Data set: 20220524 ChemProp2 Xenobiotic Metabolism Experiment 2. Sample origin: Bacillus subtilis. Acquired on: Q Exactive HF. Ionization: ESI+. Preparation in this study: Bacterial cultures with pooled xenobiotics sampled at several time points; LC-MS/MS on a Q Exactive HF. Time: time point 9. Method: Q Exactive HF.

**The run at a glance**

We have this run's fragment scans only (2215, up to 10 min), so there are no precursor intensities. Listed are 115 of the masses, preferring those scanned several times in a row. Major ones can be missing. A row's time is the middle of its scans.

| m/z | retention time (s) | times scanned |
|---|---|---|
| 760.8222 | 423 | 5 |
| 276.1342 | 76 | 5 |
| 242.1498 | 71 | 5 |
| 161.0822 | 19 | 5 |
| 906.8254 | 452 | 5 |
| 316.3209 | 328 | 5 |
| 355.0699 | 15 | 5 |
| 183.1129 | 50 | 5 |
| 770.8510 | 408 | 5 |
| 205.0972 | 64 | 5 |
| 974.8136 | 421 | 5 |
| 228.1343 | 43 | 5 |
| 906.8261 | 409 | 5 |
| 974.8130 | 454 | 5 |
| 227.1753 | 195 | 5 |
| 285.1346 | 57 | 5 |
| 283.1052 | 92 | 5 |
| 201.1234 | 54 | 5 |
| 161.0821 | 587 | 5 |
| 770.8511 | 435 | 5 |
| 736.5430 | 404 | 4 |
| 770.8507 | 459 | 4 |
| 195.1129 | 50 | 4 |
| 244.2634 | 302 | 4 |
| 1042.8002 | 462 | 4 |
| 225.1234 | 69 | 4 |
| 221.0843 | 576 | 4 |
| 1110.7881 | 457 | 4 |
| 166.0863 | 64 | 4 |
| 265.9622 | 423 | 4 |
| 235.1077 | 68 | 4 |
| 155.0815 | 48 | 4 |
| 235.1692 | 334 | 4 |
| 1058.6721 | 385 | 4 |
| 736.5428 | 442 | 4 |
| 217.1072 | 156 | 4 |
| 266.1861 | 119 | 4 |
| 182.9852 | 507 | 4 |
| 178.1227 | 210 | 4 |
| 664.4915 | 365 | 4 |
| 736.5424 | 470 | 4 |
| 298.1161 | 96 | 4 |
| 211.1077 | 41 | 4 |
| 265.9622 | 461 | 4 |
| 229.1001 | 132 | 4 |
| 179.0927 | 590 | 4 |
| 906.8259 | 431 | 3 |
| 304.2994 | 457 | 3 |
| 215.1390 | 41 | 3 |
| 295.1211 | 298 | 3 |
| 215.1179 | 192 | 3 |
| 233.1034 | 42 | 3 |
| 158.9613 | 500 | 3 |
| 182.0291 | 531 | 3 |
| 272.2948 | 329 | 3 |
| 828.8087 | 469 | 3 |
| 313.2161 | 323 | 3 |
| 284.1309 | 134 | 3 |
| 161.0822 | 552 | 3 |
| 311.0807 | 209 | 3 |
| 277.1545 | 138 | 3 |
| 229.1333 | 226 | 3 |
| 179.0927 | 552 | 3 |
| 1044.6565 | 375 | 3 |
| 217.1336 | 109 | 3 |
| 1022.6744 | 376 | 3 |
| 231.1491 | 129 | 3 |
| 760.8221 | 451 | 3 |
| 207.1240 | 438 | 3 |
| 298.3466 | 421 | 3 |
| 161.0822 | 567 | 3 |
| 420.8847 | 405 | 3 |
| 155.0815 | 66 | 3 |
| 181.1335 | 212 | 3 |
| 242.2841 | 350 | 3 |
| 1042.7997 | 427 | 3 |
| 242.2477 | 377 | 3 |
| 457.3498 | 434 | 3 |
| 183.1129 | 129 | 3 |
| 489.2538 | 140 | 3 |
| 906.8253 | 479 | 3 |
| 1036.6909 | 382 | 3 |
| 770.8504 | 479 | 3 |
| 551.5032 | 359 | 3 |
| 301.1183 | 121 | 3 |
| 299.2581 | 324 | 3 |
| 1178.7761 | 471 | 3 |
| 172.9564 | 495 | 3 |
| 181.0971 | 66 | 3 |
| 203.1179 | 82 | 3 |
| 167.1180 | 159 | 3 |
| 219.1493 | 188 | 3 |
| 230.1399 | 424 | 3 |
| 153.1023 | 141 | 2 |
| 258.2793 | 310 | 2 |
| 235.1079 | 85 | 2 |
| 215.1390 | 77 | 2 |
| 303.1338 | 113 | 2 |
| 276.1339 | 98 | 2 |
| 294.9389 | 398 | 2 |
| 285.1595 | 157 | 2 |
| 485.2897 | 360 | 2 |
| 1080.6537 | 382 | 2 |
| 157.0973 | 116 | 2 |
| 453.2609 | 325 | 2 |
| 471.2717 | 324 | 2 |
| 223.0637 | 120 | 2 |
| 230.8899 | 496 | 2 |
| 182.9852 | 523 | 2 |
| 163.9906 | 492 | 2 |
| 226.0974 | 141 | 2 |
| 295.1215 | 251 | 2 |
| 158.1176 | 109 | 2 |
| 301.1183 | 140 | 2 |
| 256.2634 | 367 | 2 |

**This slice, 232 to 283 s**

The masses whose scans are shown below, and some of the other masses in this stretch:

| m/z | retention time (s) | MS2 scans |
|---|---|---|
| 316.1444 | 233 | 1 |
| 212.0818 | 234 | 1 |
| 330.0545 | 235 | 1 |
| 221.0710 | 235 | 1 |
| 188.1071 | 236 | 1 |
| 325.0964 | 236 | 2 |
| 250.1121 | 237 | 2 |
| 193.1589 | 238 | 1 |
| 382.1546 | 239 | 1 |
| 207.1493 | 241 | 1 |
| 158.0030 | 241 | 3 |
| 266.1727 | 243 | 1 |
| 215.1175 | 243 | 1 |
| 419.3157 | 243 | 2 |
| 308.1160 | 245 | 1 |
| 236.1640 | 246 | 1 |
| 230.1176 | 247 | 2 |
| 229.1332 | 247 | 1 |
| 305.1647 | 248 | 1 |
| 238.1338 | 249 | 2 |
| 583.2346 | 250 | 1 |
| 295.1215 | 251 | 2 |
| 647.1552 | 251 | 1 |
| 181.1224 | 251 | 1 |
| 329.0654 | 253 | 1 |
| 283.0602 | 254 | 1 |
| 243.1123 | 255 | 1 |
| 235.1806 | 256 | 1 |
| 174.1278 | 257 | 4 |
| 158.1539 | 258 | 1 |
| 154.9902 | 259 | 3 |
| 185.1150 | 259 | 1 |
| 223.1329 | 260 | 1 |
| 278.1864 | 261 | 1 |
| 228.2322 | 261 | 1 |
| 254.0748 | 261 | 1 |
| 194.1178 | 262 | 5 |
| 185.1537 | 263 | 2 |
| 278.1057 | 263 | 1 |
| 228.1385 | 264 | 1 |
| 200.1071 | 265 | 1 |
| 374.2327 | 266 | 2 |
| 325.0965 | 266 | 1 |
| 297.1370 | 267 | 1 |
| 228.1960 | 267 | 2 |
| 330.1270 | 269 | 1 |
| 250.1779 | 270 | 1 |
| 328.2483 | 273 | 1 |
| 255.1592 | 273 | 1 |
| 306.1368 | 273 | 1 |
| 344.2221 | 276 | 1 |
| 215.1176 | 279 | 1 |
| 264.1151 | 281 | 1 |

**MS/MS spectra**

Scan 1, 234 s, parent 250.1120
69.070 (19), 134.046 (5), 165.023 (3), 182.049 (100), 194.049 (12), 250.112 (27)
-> [M+H]+ of C11H15N5S; best candidate, uncertain: N-(3-methylbut-2-enyl)-2-methylsulfanyl-7H-purin-6-amine, CSc1nc(NCC=C(C)C)c2[nH]cnc2n1. Estimated probability 0.62.
Candidates for C11H15N5S [M+H]+, with the chance of each:
  N-(3-methylbut-2-enyl)-2-methylsulfanyl-7H-purin-6-amine, CSc1nc(NCC=C(C)C)c2[nH]cnc2n1, p=0.62
  none of these, p=0.38
Assigned peaks:
  m/z 69.070 C5H9+
  m/z 134.046 C5H4N5+
  m/z 182.049 C6H8N5S+
  m/z 194.049 C7H8N5S+
  m/z 250.112 C11H16N5S+ precursor

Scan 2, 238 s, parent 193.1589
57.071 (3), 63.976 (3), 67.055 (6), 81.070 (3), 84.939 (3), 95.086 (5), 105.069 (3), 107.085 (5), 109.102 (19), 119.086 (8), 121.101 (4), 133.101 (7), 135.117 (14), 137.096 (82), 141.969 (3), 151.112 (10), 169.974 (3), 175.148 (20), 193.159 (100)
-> Ion C13H21O+, likely [M+H]+ of C13H20O; structure open. Estimated probability 0.80.
Candidates for C13H20O [M+H]+, with the chance of each:
  Ionone, CC(=O)C=CC1C(C)=CCCC1(C)C, p=0.42
  3,5,5-trimethyl-6-(2-methylprop-1-enyl)cyclohex-3-en-1-one, CC(C)=CC1C(=O)CC(C)=CC1(C)C, p=0.04
  none of these, p=0.54
Assigned peaks:
  m/z 67.055 C5H7+
  m/z 95.086 C7H11+
  m/z 107.085 C8H11+
  m/z 109.102 C8H13+
  m/z 119.086 C9H11+
  m/z 121.101 C9H13+
  m/z 133.101 C10H13+
  m/z 135.117 C10H15+
  m/z 137.096 C9H13O+
  m/z 151.112 C10H15O+
  m/z 175.148 C13H19+
  m/z 193.159 C13H21O+ precursor

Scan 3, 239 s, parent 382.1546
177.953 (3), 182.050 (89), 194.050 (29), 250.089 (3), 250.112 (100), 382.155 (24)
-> Likely CSc1nc(NCC=C(C)C)c2ncn(C3OC(CO)C(O)C3O)c2n1 (C16H23N5O4S, [M+H]+). Estimated probability 0.77. Likely class: Purine nucleosides.
Candidates for C16H23N5O4S [M+H]+, with the chance of each:
  CSc1nc(NCC=C(C)C)c2ncn(C3OC(CO)C(O)C3O)c2n1, p=0.77
  none of these, p=0.23
Assigned peaks:
  m/z 182.050 C6H8N5S+
  m/z 194.050 C7H8N5S+
  m/z 250.112 C11H16N5S+
  m/z 382.155 C16H24N5O4S+ precursor

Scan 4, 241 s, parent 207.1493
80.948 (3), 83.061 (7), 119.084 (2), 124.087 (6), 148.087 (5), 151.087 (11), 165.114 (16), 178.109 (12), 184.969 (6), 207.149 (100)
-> Best ion formula, uncertain: C12H19N2O+.

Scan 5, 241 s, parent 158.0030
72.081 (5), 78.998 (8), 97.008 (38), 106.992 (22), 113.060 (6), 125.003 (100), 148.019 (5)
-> No confident match or formula.

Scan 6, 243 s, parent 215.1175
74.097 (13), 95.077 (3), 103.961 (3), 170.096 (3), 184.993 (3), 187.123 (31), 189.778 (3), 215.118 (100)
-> Best ion formula, uncertain: C13H15N2O+. Estimated probability 0.83.
Assigned peaks:
  m/z 170.096 C12H12N+
  m/z 187.123 C12H15N2+
  m/z 215.118 C13H15N2O+ precursor

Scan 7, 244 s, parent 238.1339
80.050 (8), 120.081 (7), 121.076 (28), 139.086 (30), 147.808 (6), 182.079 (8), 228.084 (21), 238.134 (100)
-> The ion is C15H16N3+. A better scan would help confirm this.

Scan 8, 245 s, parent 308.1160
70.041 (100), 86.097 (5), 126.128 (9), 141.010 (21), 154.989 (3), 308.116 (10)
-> Ion C15H19ClN3O2+, likely [M+H]+ of C15H18ClN3O2; structure open. Estimated probability 0.86.
Assigned peaks:
  m/z 86.097 C5H12N+
  m/z 126.128 C8H16N+
  m/z 141.010 C7H6ClO+
  m/z 308.116 C15H19ClN3O2+ precursor

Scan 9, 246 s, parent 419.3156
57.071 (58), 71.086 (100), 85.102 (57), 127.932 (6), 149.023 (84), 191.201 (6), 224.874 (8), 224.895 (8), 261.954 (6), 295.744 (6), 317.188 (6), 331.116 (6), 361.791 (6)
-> Ion C26H43O4+, likely [M+H]+ of C26H42O4; structure open. Estimated probability 0.96. Likely class: Benzene and substituted derivatives.
Assigned peaks:
  m/z 57.071 C4H9+
  m/z 71.086 C5H11+
  m/z 85.102 C6H13+
  m/z 149.023 C8H5O3+

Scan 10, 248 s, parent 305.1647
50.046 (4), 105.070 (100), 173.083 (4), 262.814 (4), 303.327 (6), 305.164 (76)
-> Ion C20H21N2O+, likely [M+H]+ of C20H20N2O; structure open. Estimated probability 0.89.
Assigned peaks:
  m/z 105.070 C8H9+
  m/z 305.164 C20H21N2O+ precursor

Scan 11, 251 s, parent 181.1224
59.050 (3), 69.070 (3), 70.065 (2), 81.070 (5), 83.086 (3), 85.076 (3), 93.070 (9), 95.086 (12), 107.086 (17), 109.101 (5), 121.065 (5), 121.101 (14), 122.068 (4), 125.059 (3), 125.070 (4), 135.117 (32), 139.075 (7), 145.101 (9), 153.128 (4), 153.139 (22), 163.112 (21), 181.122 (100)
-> [M+H]+ of C11H16O2; best candidate, uncertain: Dihydroactinidiolide, CC1(C)CCCC2(C)OC(=O)C=C12. Estimated probability 0.58. Likely class: Benzofurans.
Candidates for C11H16O2 [M+H]+, with the chance of each:
  Dihydroactinidiolide, CC1(C)CCCC2(C)OC(=O)C=C12, p=0.58
  2-(3,3-dimethyl-2-bicyclo[2.2.1]heptanylidene)acetic acid, CC1(C)C(=CC(=O)O)C2CCC1C2, p=0.03
  none of these, p=0.39
Assigned peaks:
  m/z 59.050 C3H7O+
  m/z 69.070 C5H9+
  m/z 81.070 C6H9+
  m/z 83.086 C6H11+
  m/z 93.070 C7H9+
  m/z 95.086 C7H11+
  m/z 107.086 C8H11+
  m/z 109.101 C8H13+
  m/z 121.065 C8H9O+
  m/z 121.101 C9H13+
  m/z 125.059 C7H9O2+
  m/z 135.117 C10H15+
  m/z 139.075 C8H11O2+
  m/z 145.101 C11H13+
  m/z 153.128 C10H17O+
  m/z 163.112 C11H15O+
  m/z 181.122 C11H17O2+ precursor

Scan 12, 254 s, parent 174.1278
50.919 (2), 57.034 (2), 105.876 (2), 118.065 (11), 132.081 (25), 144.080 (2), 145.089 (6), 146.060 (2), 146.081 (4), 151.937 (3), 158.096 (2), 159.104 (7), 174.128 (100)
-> Likely 2,2,4-Trimethyl-1,2-dihydroquinoline, CC1=CC(C)(C)Nc2ccccc21 (C12H15N, [M+H]+). Estimated probability 0.76.
Candidates for C12H15N [M+H]+, with the chance of each:
  2,2,4-Trimethyl-1,2-dihydroquinoline, CC1=CC(C)(C)Nc2ccccc21, p=0.76
  none of these, p=0.24
Assigned peaks:
  m/z 118.065 C8H8N+
  m/z 132.081 C9H10N+
  m/z 144.080 C10H10N+
  m/z 145.089 C10H11N+•
  m/z 158.096 C11H12N+
  m/z 159.104 C11H13N+•
  m/z 174.128 C12H16N+ precursor

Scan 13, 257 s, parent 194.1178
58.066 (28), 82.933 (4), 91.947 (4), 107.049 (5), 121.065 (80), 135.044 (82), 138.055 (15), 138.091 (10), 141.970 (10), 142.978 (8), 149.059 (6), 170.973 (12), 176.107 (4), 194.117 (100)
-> Ion C11H16NO2+, likely [M+H]+ of C11H15NO2; structure open. Estimated probability 0.73.
Assigned peaks:
  m/z 58.066 C3H8N+
  m/z 107.049 C7H7O+
  m/z 121.065 C8H9O+
  m/z 135.044 C8H7O2+
  m/z 138.055 C7H8NO2+
  m/z 138.091 C8H12NO+
  m/z 149.059 C9H9O2+
  m/z 176.107 C11H14NO+
  m/z 194.117 C11H16NO2+ precursor

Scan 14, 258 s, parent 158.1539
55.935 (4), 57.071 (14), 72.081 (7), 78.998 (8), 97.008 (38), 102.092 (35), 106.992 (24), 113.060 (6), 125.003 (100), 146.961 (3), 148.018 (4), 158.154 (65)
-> Ion C9H20NO+, likely [M+H]+ of C9H19NO; structure open.

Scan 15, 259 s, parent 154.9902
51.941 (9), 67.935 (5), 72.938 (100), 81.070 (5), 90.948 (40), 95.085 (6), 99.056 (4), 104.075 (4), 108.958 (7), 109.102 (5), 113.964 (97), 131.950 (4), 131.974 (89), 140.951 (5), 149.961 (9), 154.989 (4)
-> Likely inorganic or metal-containing ion. Estimated probability 0.80.

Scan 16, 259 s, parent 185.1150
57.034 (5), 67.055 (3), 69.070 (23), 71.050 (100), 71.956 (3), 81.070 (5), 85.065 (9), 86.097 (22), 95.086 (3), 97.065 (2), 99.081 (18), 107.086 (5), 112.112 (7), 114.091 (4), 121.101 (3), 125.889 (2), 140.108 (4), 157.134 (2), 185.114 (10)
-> Low-mass fragments fit 112.112 C7H14N+.

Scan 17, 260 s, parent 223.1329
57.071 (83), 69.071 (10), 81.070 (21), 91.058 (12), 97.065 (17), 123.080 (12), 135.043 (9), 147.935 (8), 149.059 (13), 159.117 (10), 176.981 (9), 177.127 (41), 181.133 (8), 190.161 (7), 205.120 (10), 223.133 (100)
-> Ion C13H19O3+, likely [M+H]+ of C13H18O3; structure open. Estimated probability 0.90.
Assigned peaks:
  m/z 57.071 C4H9+
  m/z 69.071 C5H9+
  m/z 81.070 C6H9+
  m/z 97.065 C6H9O+
  m/z 123.080 C8H11O+
  m/z 135.043 C8H7O2+
  m/z 149.059 C9H9O2+
  m/z 159.117 C12H15+
  m/z 177.127 C12H17O+
  m/z 223.133 C13H19O3+ precursor

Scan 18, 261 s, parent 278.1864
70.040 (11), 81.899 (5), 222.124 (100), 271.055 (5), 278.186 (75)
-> Best ion formula, uncertain: C15H24N3O2+. Estimated probability 0.71.
Assigned peaks:
  m/z 222.124 C11H16N3O2+
  m/z 278.186 C15H24N3O2+ precursor

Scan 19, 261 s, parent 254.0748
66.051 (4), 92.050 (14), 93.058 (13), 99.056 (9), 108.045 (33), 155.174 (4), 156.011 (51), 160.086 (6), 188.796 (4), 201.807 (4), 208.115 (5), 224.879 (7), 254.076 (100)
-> Low-mass fragments fit 99.056 C4H7N2O+.

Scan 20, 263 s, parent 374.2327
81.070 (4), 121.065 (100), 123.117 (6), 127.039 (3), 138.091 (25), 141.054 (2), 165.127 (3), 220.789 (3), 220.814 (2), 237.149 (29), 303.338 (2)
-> Ion C22H32NO4+, likely [M+H]+ of C22H31NO4; structure open. Estimated probability 0.76.
Assigned peaks:
  m/z 121.065 C8H9O+
  m/z 123.117 C9H15+
  m/z 138.091 C8H12NO+
  m/z 237.149 C14H21O3+

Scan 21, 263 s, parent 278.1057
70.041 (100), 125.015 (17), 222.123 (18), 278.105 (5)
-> Ion C14H17ClN3O+, likely [M+H]+ of C14H16ClN3O; structure open. Estimated probability 0.74. Likely class: Benzene and substituted derivatives.
Assigned peaks:
  m/z 125.015 C7H6Cl+
  m/z 278.105 C14H17ClN3O+ precursor

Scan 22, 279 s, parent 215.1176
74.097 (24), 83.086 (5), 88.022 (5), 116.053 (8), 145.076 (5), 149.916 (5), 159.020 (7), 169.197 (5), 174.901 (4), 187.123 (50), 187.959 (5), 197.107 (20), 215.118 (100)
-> Best ion formula, uncertain: C13H15N2O+. Estimated probability 0.83.
Assigned peaks:
  m/z 83.086 C6H11+
  m/z 145.076 C9H9N2+
  m/z 187.123 C12H15N2+
  m/z 197.107 C13H13N2+
  m/z 215.118 C13H15N2O+ precursor

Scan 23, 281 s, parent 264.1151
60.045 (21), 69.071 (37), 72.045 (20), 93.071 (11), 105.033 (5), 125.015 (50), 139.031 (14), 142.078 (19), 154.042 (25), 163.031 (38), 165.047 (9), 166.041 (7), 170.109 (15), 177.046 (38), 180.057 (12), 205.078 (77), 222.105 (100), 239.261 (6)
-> Precursor loses C2H2O to 222.105. Low-mass fragments fit 72.045 C3H6NO+, 60.045 C2H6NO+. Ranked ion formulas (unconfirmed): C14H19NO2P+ 0.39.

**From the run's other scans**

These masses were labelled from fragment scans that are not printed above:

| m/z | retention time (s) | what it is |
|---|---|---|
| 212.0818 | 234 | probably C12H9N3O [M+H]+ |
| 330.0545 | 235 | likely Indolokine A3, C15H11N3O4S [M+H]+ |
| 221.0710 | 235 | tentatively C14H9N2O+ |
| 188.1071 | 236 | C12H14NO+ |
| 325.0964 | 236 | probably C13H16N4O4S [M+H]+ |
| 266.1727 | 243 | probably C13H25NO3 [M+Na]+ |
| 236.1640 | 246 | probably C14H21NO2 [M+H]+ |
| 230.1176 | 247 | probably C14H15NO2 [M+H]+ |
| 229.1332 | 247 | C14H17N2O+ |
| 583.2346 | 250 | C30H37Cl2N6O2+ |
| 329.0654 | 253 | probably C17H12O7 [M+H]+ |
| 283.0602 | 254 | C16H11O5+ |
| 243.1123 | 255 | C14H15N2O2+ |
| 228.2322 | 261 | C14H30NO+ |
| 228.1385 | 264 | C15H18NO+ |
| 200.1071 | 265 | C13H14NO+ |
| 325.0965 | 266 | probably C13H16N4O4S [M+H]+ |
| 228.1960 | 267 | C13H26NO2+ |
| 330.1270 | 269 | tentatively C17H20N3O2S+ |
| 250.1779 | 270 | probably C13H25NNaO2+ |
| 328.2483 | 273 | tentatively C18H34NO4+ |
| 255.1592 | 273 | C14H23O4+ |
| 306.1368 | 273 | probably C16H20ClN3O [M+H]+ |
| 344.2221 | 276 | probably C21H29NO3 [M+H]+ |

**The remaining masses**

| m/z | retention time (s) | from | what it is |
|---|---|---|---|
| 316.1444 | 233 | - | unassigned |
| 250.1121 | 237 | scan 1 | tentatively N-(3-methylbut-2-enyl)-2-methylsulfanyl-7H-purin-6-amine, C11H15N5S [M+H]+ |
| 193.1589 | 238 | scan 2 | probably C13H20O [M+H]+ |
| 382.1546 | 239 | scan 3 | likely CSc1nc(NCC=C(C)C)c2ncn(C3OC(CO)C(O)C3O)c2n1, C16H23N5O4S [M+H]+ |
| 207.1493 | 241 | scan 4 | tentatively C12H19N2O+ |
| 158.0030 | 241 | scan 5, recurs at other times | unassigned (perhaps background, or a peak's tail) |
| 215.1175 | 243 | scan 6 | tentatively C13H15N2O+ |
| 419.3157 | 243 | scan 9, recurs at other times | probably C26H42O4 [M+H]+ (perhaps background, or a peak's tail) |
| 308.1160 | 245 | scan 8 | probably C15H18ClN3O2 [M+H]+ |
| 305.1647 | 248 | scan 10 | probably C20H20N2O [M+H]+ |
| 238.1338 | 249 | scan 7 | probably C15H16N3+ |
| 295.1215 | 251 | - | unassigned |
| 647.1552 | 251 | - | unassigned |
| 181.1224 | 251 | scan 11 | tentatively Dihydroactinidiolide, C11H16O2 [M+H]+ |
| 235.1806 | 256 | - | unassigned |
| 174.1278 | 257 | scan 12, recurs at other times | likely 2,2,4-Trimethyl-1,2-dihydroquinoline, C12H15N [M+H]+, usually a lab contaminant (perhaps background, or a peak's tail) |
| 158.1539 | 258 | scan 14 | probably C9H19NO [M+H]+ |
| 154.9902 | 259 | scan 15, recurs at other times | probably an inorganic or metal-containing ion (perhaps background, or a peak's tail) |
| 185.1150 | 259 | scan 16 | unassigned |
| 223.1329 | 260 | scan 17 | probably C13H18O3 [M+H]+ |
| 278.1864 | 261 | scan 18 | tentatively C15H24N3O2+ |
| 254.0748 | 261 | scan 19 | unassigned |
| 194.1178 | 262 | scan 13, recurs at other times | probably C11H15NO2 [M+H]+ (perhaps background, or a peak's tail) |
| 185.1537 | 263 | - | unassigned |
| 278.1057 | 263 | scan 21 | probably C14H16ClN3O [M+H]+ |
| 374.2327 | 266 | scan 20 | probably C22H31NO4 [M+H]+ |
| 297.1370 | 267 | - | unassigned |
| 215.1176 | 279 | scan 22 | tentatively C13H15N2O+ |
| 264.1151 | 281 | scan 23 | unassigned |